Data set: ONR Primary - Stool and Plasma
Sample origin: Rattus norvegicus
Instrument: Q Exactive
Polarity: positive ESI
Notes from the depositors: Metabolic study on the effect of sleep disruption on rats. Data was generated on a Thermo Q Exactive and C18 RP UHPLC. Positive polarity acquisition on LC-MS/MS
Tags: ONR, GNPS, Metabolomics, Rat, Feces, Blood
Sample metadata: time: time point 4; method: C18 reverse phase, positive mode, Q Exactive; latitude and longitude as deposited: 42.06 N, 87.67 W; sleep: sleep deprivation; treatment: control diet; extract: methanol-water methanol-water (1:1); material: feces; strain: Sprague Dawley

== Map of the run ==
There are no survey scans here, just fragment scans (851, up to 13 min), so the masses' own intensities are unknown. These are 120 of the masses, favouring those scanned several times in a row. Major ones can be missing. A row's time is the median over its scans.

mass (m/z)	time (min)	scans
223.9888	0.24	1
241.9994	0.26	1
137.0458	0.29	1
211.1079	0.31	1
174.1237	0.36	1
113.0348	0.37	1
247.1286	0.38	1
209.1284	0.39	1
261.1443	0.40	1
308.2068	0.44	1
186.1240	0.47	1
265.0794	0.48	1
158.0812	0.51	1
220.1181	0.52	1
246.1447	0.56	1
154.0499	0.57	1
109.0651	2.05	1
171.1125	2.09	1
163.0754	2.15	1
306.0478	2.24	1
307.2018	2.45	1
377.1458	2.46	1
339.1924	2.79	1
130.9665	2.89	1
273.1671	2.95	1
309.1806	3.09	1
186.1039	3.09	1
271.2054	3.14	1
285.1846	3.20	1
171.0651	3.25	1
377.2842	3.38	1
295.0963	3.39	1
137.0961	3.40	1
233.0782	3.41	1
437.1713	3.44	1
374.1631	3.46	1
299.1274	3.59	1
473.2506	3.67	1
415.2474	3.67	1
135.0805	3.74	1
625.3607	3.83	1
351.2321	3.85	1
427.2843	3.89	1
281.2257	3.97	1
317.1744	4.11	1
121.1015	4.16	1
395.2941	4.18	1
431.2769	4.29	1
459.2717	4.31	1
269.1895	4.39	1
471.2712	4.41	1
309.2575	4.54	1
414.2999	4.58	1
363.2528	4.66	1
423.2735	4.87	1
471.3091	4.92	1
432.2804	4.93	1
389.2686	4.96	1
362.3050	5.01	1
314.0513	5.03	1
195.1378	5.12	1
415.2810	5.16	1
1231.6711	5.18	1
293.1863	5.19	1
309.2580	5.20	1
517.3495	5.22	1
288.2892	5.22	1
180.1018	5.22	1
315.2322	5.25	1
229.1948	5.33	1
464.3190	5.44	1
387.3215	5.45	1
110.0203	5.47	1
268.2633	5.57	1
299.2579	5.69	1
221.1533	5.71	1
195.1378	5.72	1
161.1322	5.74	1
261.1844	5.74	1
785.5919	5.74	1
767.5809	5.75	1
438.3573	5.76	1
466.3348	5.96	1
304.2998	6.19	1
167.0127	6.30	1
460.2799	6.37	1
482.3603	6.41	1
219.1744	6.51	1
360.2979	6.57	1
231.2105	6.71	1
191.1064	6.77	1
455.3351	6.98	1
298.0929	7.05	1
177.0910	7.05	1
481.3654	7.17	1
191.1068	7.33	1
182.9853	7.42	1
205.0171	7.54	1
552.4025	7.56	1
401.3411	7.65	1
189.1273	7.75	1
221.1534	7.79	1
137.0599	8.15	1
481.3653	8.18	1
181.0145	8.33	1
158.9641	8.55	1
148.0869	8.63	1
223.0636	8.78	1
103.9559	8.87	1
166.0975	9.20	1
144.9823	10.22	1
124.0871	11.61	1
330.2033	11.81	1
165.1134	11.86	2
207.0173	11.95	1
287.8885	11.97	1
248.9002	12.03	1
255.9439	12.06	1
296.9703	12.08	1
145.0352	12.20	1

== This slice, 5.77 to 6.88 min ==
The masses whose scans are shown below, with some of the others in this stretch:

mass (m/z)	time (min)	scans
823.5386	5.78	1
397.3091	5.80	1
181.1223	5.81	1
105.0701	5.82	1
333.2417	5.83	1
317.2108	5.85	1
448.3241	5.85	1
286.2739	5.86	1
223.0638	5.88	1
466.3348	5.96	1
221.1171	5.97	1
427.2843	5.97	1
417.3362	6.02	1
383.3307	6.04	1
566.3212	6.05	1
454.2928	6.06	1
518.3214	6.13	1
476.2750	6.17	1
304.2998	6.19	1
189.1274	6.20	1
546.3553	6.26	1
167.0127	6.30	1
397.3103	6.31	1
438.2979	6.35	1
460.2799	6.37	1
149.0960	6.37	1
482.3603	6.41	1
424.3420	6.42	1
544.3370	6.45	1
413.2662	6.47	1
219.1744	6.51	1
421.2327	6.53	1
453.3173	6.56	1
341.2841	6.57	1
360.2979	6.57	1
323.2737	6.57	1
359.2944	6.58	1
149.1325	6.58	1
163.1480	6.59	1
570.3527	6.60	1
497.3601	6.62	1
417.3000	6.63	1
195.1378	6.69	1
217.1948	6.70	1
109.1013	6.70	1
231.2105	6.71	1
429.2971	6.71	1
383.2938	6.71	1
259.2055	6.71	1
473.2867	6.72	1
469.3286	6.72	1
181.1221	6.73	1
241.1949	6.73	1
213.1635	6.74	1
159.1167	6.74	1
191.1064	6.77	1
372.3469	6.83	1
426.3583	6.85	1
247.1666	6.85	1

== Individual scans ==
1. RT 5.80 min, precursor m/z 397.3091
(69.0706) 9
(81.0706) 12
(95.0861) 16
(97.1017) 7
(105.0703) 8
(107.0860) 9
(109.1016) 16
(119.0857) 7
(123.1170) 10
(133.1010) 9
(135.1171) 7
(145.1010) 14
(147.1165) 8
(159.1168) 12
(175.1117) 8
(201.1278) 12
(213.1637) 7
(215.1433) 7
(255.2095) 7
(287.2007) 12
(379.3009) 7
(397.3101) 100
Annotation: Ion formula probably C27H41O2+.
Annotated peaks:
397.3101: C27H41O2+ (precursor)
379.3009: C27H39O+ loss of H2O
287.2007: C19H27O2+
215.1433: C15H19O+
213.1637: C16H21+
201.1278: C14H17O+
175.1117: C12H15O+
159.1168: C12H15+
147.1165: C11H15+
145.1010: C11H13+
135.1171: C10H15+
133.1010: C10H13+
123.1170: C9H15+
119.0857: C9H11+
109.1016: C8H13+
107.0860: C8H11+
105.0703: C8H9+
97.1017: C7H13+
95.0861: C7H11+
81.0706: C6H9+
69.0706: C5H9+

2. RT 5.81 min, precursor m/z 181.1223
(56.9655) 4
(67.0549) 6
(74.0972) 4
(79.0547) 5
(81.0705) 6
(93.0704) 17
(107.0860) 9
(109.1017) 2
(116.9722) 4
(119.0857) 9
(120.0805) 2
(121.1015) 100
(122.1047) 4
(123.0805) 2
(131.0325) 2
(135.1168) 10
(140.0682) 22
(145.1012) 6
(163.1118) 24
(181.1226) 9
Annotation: The ion is C11H17O2+.
Annotated peaks:
181.1226: C11H17O2+ (precursor)
163.1118: C11H15O+ loss of H2O
145.1012: C11H13+ loss of 2 H2O
135.1168: C10H15+ loss of CH2O2
121.1015: C9H13+ loss of C2H4O2
119.0857: C9H11+ loss of C2H6O2
107.0860: C8H11+ loss of C3H6O2
93.0704: C7H9+ loss of C4H8O2
81.0705: C6H9+
79.0547: C6H7+
67.0549: C5H7+

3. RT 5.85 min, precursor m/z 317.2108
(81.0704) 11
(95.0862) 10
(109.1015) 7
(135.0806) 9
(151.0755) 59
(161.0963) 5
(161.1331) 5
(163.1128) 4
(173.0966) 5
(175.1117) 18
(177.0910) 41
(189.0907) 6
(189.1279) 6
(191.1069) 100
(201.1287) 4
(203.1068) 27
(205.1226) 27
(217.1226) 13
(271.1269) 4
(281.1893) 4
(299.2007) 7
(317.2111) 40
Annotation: The ion is C20H29O3+.
Annotated peaks:
317.2111: C20H29O3+ (precursor)
299.2007: C20H27O2+ loss of H2O
217.1226: C14H17O2+
205.1226: C13H17O2+
203.1068: C13H15O2+
191.1069: C12H15O2+
189.1279: C13H17O+
189.0907: C12H13O2+
177.0910: C11H13O2+
175.1117: C12H15O+
173.0966: C12H13O+
163.1128: C11H15O+
161.1331: C12H17+
161.0963: C11H13O+
151.0755: C9H11O2+
135.0806: C9H11O+
109.1015: C8H13+
95.0862: C7H11+
81.0704: C6H9+

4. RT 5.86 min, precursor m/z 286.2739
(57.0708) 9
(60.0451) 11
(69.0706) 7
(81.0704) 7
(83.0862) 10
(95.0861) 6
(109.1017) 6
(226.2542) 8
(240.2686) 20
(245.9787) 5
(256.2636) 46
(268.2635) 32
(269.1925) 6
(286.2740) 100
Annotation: Ion C17H36NO2+, likely [M+H]+ of C17H35NO2; structure open.
Annotated peaks:
286.2740: C17H36NO2+ (precursor)
268.2635: C17H34NO+ loss of H2O
256.2636: C16H34NO+ loss of CH2O
240.2686: C16H34N+ loss of CH2O2
226.2542: C15H32N+ loss of C2H4O2
109.1017: C8H13+
95.0861: C7H11+
83.0862: C6H11+
81.0704: C6H9+
69.0706: C5H9+
60.0451: C2H6NO+
57.0708: C4H9+
Structure candidates for C17H35NO2 [M+H]+, most likely first:
15% 3-dehydro-15-methylhexadecasphinganine, CC(C)CCCCCCCCCCCC(=O)C(N)CO
7% 2-amino-1-hydroxyheptadecan-3-one, CCCCCCCCCCCCCCC(=O)C(N)CO
78% none of these

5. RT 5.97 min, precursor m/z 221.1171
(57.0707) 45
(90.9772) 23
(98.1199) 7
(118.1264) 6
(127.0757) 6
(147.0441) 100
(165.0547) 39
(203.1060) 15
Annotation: Ion C13H17O3+, likely [M+H]+ of C13H16O3; structure open. Likely class: Cinnamic acids and derivatives.
Annotated peaks:
165.0547: C9H9O3+ loss of C4H8
147.0441: C9H7O2+ loss of C4H10O
127.0757: C7H11O2+ loss of C6H6O
57.0707: C4H9+
Structure candidates for C13H16O3 [M+H]+, most likely first:
47% 3-(3-tert-butyl-4-hydroxyphenyl)prop-2-enoic acid, CC(C)(C)c1cc(C=CC(=O)O)ccc1O
6% 3-(4-butoxyphenyl)prop-2-enoic acid, CCCCOc1ccc(C=CC(=O)O)cc1
5% 3-(5-tert-butyl-2-hydroxyphenyl)prop-2-enoic acid, CC(C)(C)c1ccc(O)c(C=CC(=O)O)c1
4% 3-[4-(2-methylpropoxy)phenyl]prop-2-enoic acid, CC(C)COc1ccc(C=CC(=O)O)cc1
38% none of these

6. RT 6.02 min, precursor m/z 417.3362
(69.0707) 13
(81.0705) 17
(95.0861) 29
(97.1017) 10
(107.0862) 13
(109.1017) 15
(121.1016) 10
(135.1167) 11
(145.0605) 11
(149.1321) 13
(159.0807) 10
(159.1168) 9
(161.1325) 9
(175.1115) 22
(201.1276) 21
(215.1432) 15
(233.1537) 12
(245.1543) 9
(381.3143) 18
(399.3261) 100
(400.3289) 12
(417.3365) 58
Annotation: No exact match. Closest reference: cholestan-6-oxo-3,5-diol (LMST01010126), CC(C)CCCC(C)C1CCC2C3CC(=O)C4(O)CC(O)CCC4(C)C3CCC12C ([M+H-H2O]+ 401.3414), shifted by +15.9949 (+O). That gives C27H45O3+. The formula is firmer than the structure.
Annotated peaks:
417.3365: C27H45O3+ (precursor)
399.3261: C27H43O2+ loss of H2O
215.1432: C15H19O+
201.1276: C14H17O+
175.1115: C12H15O+
161.1325: C12H17+
159.1168: C12H15+
159.0807: C11H11O+
149.1321: C11H17+
135.1167: C10H15+
121.1016: C9H13+
109.1017: C8H13+
107.0862: C8H11+
97.1017: C7H13+
95.0861: C7H11+
81.0705: C6H9+
69.0707: C5H9+

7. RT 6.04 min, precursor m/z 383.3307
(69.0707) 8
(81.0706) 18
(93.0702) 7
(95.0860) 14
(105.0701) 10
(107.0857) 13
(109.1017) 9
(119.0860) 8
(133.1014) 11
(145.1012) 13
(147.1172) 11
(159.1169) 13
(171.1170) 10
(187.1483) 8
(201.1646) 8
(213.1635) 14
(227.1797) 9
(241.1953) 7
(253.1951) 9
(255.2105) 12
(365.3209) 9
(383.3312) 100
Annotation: The ion is C27H43O+. Likely class: Steroids and steroid derivatives.
Annotated peaks:
383.3312: C27H43O+ (precursor)
365.3209: C27H41+ loss of H2O
255.2105: C19H27+
253.1951: C19H25+
241.1953: C18H25+
227.1797: C17H23+
213.1635: C16H21+
201.1646: C15H21+
187.1483: C14H19+
171.1170: C13H15+
159.1169: C12H15+
147.1172: C11H15+
145.1012: C11H13+
133.1014: C10H13+
119.0860: C9H11+
109.1017: C8H13+
107.0857: C8H11+
105.0701: C8H9+
95.0860: C7H11+
93.0702: C7H9+
81.0706: C6H9+
69.0707: C5H9+
Structure candidates, most likely first:
25% 7-dehydrodesmosterol, CC(C)=CCCC(C)C1CCC2C3=CC=C4CC(O)CCC4(C)C3CCC21C as [M+H]+
8% cholest-5-ene-3beta,7alpha,26-triol, CC(CO)CCCC(C)C1CCC2C3C(O)C=C4CC(O)CCC4(C)C3CCC12C as [M+H-2H2O]+
3% 24,26-dihydroxycholesterol, CC(CO)C(O)CCC(C)C1CCC2C3CC=C4CC(O)CCC4(C)C3CCC12C as [M+H-2H2O]+
64% none of these

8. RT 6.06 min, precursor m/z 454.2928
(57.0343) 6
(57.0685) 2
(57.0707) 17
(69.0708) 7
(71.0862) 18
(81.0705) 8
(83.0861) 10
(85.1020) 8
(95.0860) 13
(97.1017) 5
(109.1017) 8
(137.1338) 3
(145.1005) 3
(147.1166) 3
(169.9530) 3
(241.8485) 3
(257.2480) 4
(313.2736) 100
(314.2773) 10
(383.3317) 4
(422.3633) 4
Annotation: Level 3: LPE 16:0 | C21H44NO7P | [M+H]+. The spectrum gives chain length, not branching or attachment site.
Annotated peaks:
313.2736: C19H37O3+
257.2480: C16H33O2+
109.1017: C8H13+
97.1017: C7H13+
95.0860: C7H11+
85.1020: C6H13+
83.0861: C6H11+
81.0705: C6H9+
71.0862: C5H11+
69.0708: C5H9+
57.0707: C4H9+
57.0343: C3H5O+

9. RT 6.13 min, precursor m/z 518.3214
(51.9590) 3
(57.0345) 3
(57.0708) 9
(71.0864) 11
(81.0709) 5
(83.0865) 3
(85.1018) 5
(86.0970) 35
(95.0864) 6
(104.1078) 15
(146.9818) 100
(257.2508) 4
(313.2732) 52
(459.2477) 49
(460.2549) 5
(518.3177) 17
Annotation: Likely the lipid LPC 16:0 (C24H50NO7P, [M+Na]+).
Annotated peaks:
518.3177: C24H50NNaO7P+ (precursor)
459.2477: C21H41NaO7P+ loss of C3H9N
146.9818: C2H5NaO4P+
104.1078: C5H14NO+
95.0864: C7H11+
86.0970: C5H12N+
85.1018: C6H13+
81.0709: C6H9+
71.0864: C5H11+
57.0708: C4H9+

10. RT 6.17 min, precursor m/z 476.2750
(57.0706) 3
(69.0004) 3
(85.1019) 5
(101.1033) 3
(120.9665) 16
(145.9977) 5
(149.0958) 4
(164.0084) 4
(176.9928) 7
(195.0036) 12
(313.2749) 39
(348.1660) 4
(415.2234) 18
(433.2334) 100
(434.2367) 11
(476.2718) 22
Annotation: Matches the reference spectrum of LPE 16:0: C21H44NO7P, ion [M+Na]+. (lysophosphatidylethanolamine).
Annotated peaks:
476.2718: C21H44NNaO7P+ (precursor)
433.2334: C19H39NaO7P+ loss of C2H5N
415.2234: C19H37NaO6P+ loss of C2H7NO
313.2749: C19H37O3+
195.0036: C3H9NaO6P+
176.9928: C3H7NaO5P+
164.0084: C2H8NNaO4P+
145.9977: C2H6NNaO3P+
85.1019: C6H13+

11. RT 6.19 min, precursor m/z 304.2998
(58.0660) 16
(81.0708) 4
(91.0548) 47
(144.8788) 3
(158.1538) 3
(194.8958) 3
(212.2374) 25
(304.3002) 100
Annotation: [M]+ of C21H38N: Benzododecinium, CCCCCCCCCCCC[N+](C)(C)Cc1ccccc1, or an isomer much like it. Likely class: Benzene and substituted derivatives.
Annotated peaks:
304.3002: C21H38N+ (precursor)
212.2374: C14H30N+ loss of C7H8
91.0548: C7H7+
81.0708: C6H9+
58.0660: C3H8N+

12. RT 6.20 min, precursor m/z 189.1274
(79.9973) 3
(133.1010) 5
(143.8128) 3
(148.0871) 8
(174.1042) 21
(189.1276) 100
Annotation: The ion is C13H17O+.
Annotated peaks:
189.1276: C13H17O+ (precursor)
174.1042: C12H14O+•
133.1010: C10H13+ loss of C3H4O

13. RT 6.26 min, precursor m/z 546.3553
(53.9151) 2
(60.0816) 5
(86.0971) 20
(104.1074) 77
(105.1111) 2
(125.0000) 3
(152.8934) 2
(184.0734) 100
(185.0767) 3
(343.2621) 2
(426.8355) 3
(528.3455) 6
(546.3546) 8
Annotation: [M+H]+ of LPC 20:3, C28H52NO7P (rule-based lipid annotation).
Annotated peaks:
546.3546: C28H53NO7P+ (precursor)
528.3455: C28H51NO6P+ loss of H2O
184.0734: C5H15NO4P+
104.1074: C5H14NO+
86.0971: C5H12N+
60.0816: C3H10N+

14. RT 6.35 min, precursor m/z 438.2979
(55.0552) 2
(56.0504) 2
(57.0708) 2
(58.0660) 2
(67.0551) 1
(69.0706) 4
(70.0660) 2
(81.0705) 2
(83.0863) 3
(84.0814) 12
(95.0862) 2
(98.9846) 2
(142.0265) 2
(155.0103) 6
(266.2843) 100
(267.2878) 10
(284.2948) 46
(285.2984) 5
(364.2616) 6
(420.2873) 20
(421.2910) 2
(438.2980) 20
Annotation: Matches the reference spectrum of LPE O-16:1: C21H44NO6P, ion [M+H]+. The chain is known only by its carbons and double bonds. (ether lysophosphatidylethanolamine).
Annotated peaks:
438.2980: C21H45NO6P+ (precursor)
420.2873: C21H43NO5P+ loss of H2O
364.2616: C18H39NO4P+ loss of C3H6O2
284.2948: C18H38NO+
266.2843: C18H36N+
155.0103: C3H8O5P+
142.0265: C2H9NO4P+
98.9846: H4O4P+
95.0862: C7H11+
84.0814: C5H10N+
83.0863: C6H11+
81.0705: C6H9+

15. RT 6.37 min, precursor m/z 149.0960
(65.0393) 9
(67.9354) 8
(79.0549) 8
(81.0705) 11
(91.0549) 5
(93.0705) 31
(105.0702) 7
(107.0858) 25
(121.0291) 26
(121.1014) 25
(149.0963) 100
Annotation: The ion is C10H13O+.
Annotated peaks:
149.0963: C10H13O+ (precursor)
121.1014: C9H13+ loss of CO
107.0858: C8H11+ loss of C2H2O
105.0702: C8H9+ loss of C2H4O
93.0705: C7H9+ loss of C3H4O
91.0549: C7H7+ loss of C3H6O
81.0705: C6H9+ loss of C4H4O
79.0549: C6H7+ loss of C4H6O
65.0393: C5H5+ loss of C5H8O

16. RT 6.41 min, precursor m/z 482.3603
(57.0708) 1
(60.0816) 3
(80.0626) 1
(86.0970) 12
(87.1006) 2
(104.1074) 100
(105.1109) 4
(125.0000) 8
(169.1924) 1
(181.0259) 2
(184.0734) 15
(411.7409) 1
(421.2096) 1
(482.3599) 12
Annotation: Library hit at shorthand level: LPC O-16:0 | C24H52NO6P | [M+H]+. Branching and the place of the chain on the backbone are not determined.
Annotated peaks:
482.3599: C24H53NO6P+ (precursor)
184.0734: C5H15NO4P+
125.0000: C2H6O4P+
104.1074: C5H14NO+
86.0970: C5H12N+
60.0816: C3H10N+
57.0708: C4H9+

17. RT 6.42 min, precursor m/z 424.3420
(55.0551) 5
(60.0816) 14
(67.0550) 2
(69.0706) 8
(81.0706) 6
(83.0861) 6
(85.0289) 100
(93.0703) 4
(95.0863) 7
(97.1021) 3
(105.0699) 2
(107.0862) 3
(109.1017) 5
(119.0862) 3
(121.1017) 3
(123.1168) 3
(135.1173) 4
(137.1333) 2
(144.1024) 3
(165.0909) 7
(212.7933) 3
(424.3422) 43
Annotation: The ion is C25H46NO4+. Likely class: Fatty Acyls.
Annotated peaks:
424.3422: C25H46NO4+ (precursor)
165.0909: C10H13O2+
109.1017: C8H13+
95.0863: C7H11+
85.0289: C4H5O2+
83.0861: C6H11+
81.0706: C6H9+
69.0706: C5H9+
60.0816: C3H10N+
55.0551: C4H7+

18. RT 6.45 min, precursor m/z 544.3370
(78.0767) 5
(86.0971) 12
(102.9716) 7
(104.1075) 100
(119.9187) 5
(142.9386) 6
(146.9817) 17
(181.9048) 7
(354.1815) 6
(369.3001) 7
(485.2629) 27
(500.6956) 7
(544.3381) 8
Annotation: Ion C26H52NNaO7P+, likely [M+Na]+ of C26H52NO7P; structure open. Likely class: Glycerophospholipids.
Annotated peaks:
544.3381: C26H52NNaO7P+ (precursor)
369.3001: C22H41O4+
354.1815: C16H30NNaO4P+
146.9817: C2H5NaO4P+
104.1075: C5H14NO+
86.0971: C5H12N+

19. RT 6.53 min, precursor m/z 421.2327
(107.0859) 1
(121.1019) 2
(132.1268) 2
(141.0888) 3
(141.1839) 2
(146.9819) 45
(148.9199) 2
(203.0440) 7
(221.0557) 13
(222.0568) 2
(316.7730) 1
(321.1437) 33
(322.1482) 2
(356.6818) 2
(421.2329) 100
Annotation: Ion C18H39NaO7P+, likely [M+Na]+ of C18H39O7P; structure open.
Annotated peaks:
421.2329: C18H39NaO7P+ (precursor)
321.1437: C12H27NaO6P+
221.0557: C6H15NaO5P+
203.0440: C6H13NaO4P+
146.9819: C2H5NaO4P+
141.0888: C6H14NaO2+
Structure candidates for C18H39O7P [M+Na]+, most likely first:
17% Tri(butoxyethyl)phosphate, CCCCOCCOP(=O)(OCCOCCCC)OCCOCCCC
83% none of these

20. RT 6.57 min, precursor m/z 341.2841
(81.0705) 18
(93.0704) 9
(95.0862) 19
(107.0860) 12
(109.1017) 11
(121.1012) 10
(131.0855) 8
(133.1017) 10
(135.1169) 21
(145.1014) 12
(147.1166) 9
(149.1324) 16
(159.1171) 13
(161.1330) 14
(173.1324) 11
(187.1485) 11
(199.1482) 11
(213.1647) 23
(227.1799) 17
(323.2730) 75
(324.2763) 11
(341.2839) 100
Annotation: The ion is C24H37O+. Likely class: Steroids and steroid derivatives.
Annotated peaks:
341.2839: C24H37O+ (precursor)
323.2730: C24H35+ loss of H2O
227.1799: C17H23+
213.1647: C16H21+
199.1482: C15H19+
187.1485: C14H19+
173.1324: C13H17+
161.1330: C12H17+
159.1171: C12H15+
149.1324: C11H17+
147.1166: C11H15+
145.1014: C11H13+
135.1169: C10H15+
133.1017: C10H13+
131.0855: C10H11+
121.1012: C9H13+
109.1017: C8H13+
107.0860: C8H11+
95.0862: C7H11+
93.0704: C7H9+
81.0705: C6H9+
Structure candidates, most likely first:
4% CC(CCC=O)C1CCC2C3CCC4CC(O)CCC4(C)C3=CCC12C as [M+H-H2O]+
3% CC(=O)CCCC1CCC2C3CC=C4CC(O)CCC4(C)C3CCC12C as [M+H-H2O]+
3% Lithocholic acid, CC(CCC(=O)O)C1CCC2C3CCC4CC(O)CCC4(C)C3CCC12C as [M+H-2H2O]+
90% none of these

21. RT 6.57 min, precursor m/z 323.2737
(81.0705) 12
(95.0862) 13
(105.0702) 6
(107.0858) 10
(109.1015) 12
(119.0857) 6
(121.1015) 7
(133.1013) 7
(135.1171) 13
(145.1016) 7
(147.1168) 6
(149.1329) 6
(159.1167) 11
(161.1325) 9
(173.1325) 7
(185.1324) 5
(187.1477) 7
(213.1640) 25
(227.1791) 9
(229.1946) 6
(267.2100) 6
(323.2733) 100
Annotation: The ion is C24H35+.
Annotated peaks:
323.2733: C24H35+ (precursor)
229.1946: C17H25+ loss of C7H10
227.1791: C17H23+ loss of C7H12
213.1640: C16H21+
187.1477: C14H19+
185.1324: C14H17+
173.1325: C13H17+
161.1325: C12H17+
159.1167: C12H15+
149.1329: C11H17+
147.1168: C11H15+
145.1016: C11H13+
135.1171: C10H15+
133.1013: C10H13+
121.1015: C9H13+
119.0857: C9H11+
109.1015: C8H13+
107.0858: C8H11+
105.0702: C8H9+
95.0862: C7H11+
81.0705: C6H9+

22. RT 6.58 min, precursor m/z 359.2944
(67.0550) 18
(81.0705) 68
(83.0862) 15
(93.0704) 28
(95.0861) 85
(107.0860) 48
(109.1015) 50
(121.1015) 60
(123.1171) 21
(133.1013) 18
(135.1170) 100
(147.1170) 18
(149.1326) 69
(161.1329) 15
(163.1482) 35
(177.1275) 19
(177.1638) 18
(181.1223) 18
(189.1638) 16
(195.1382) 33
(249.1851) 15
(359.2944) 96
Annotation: C24H40O3, seen as [M+H-H2O]+. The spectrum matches Lithocholic acid, CC(CCC(=O)O)C1CCC2C3CCC4CC(O)CCC4(C)C3CCC12C (MSI level 2). (Lipids and lipid-like molecules > Steroids and steroid derivatives).
Annotated peaks:
359.2944: C24H39O2+ (precursor)
249.1851: C16H25O2+
195.1382: C12H19O2+
189.1638: C14H21+
181.1223: C11H17O2+
177.1638: C13H21+
177.1275: C12H17O+
163.1482: C12H19+
161.1329: C12H17+
149.1326: C11H17+
147.1170: C11H15+
135.1170: C10H15+
133.1013: C10H13+
123.1171: C9H15+
121.1015: C9H13+
109.1015: C8H13+
107.0860: C8H11+
95.0861: C7H11+
93.0704: C7H9+
83.0862: C6H11+
81.0705: C6H9+
67.0550: C5H7+

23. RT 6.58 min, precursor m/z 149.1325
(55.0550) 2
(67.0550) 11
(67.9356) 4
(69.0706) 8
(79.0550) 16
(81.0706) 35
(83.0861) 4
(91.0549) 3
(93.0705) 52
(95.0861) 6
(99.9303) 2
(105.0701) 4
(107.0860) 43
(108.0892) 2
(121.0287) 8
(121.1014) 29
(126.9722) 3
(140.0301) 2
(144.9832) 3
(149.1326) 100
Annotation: The ion is C11H17+.
Annotated peaks:
149.1326: C11H17+ (precursor)
121.1014: C9H13+ loss of C2H4
107.0860: C8H11+ loss of C3H6
105.0701: C8H9+ loss of C3H8
95.0861: C7H11+ loss of C4H6
93.0705: C7H9+ loss of C4H8
91.0549: C7H7+ loss of C4H10
83.0861: C6H11+ loss of C5H6
81.0706: C6H9+ loss of C5H8
79.0550: C6H7+ loss of C5H10
69.0706: C5H9+ loss of C6H8
67.0550: C5H7+ loss of C6H10

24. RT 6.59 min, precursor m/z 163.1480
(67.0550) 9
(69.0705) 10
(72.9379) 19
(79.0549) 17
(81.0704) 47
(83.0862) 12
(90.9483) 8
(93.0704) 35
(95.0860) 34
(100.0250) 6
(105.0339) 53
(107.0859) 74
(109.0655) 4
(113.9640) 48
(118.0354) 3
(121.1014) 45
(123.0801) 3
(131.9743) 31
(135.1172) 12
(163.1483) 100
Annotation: The ion is C12H19+.
Annotated peaks:
163.1483: C12H19+ (precursor)
135.1172: C10H15+ loss of C2H4
121.1014: C9H13+ loss of C3H6
107.0859: C8H11+ loss of C4H8
95.0860: C7H11+ loss of C5H8
93.0704: C7H9+ loss of C5H10
83.0862: C6H11+ loss of C6H8
81.0704: C6H9+ loss of C6H10
79.0549: C6H7+ loss of C6H12
69.0705: C5H9+ loss of C7H10
67.0550: C5H7+ loss of C7H12

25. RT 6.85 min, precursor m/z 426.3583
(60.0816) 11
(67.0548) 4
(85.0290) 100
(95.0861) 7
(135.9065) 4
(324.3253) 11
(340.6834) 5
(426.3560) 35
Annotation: The ion is C25H48NO4+. Likely class: Fatty Acyls.
Annotated peaks:
426.3560: C25H48NO4+ (precursor)
95.0861: C7H11+
85.0290: C4H5O2+
67.0548: C5H7+
60.0816: C3H10N+

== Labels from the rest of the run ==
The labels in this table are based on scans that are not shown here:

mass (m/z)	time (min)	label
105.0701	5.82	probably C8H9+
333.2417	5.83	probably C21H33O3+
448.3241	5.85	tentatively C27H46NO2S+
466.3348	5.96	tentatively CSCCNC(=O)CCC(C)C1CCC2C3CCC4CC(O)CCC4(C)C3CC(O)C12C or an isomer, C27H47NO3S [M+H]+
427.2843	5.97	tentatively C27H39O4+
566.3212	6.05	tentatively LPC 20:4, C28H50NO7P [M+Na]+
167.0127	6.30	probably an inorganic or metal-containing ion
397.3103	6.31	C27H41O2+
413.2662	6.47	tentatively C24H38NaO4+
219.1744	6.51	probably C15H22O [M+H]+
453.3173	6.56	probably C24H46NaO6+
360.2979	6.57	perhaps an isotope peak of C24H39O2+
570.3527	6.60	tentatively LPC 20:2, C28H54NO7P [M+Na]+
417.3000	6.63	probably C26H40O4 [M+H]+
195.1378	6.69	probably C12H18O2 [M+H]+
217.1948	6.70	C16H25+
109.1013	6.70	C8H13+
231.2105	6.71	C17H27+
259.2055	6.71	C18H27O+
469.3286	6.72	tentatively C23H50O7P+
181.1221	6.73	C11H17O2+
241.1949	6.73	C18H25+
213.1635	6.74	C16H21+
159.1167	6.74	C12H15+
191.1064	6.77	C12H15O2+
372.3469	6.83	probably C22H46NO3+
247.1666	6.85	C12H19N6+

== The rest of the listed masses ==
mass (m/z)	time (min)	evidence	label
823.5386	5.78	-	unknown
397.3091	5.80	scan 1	tentatively C27H41O2+
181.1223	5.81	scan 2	C11H17O2+
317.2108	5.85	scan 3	C20H29O3+
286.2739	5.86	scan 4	probably C17H35NO2 [M+H]+
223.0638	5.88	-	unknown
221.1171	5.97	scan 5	probably C13H16O3 [M+H]+
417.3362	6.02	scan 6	C27H45O3+
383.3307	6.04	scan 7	C27H43O+
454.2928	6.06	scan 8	LPE 16:0, C21H44NO7P [M+H]+
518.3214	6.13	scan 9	likely LPC 16:0, C24H50NO7P [M+Na]+
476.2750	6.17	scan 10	putatively LPE 16:0, C21H44NO7P [M+Na]+
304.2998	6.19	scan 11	Benzododecinium or an isomer, C21H38N [M]+, usually a lab contaminant
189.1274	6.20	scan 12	C13H17O+
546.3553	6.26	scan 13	LPC 20:3, C28H52NO7P [M+H]+
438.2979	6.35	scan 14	putatively LPE O-16:1, C21H44NO6P [M+H]+
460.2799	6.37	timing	probably [M+Na]+ of the molecule that gives 438.2979 (putatively LPE O-16:1)
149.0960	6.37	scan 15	C10H13O+
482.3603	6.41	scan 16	putatively LPC O-16:0, C24H52NO6P [M+H]+
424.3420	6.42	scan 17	C25H46NO4+
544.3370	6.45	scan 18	probably C26H52NO7P [M+Na]+
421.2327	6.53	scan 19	probably C18H39O7P [M+Na]+
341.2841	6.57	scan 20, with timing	probably [M+H-2H2O]+ of the molecule that gives 359.2944 (putatively Lithocholic acid)
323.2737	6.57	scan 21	C24H35+
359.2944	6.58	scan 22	putatively Lithocholic acid, C24H40O3 [M+H-H2O]+
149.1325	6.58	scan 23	C11H17+
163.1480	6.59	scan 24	C12H19+
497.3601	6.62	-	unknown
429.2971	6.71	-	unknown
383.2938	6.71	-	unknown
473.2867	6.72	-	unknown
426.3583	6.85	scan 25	C25H48NO4+

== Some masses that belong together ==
- At 6.35 min, 2 masses probably come from one molecule, putatively LPE O-16:1 (C21H44NO6P): 438.2979 [M+H]+ and 460.2799 [M+Na]+.
- At 6.58 min, 2 masses probably come from one molecule, putatively Lithocholic acid (C24H40O3): 359.2944 [M+H-H2O]+ and 341.2841 [M+H-2H2O]+.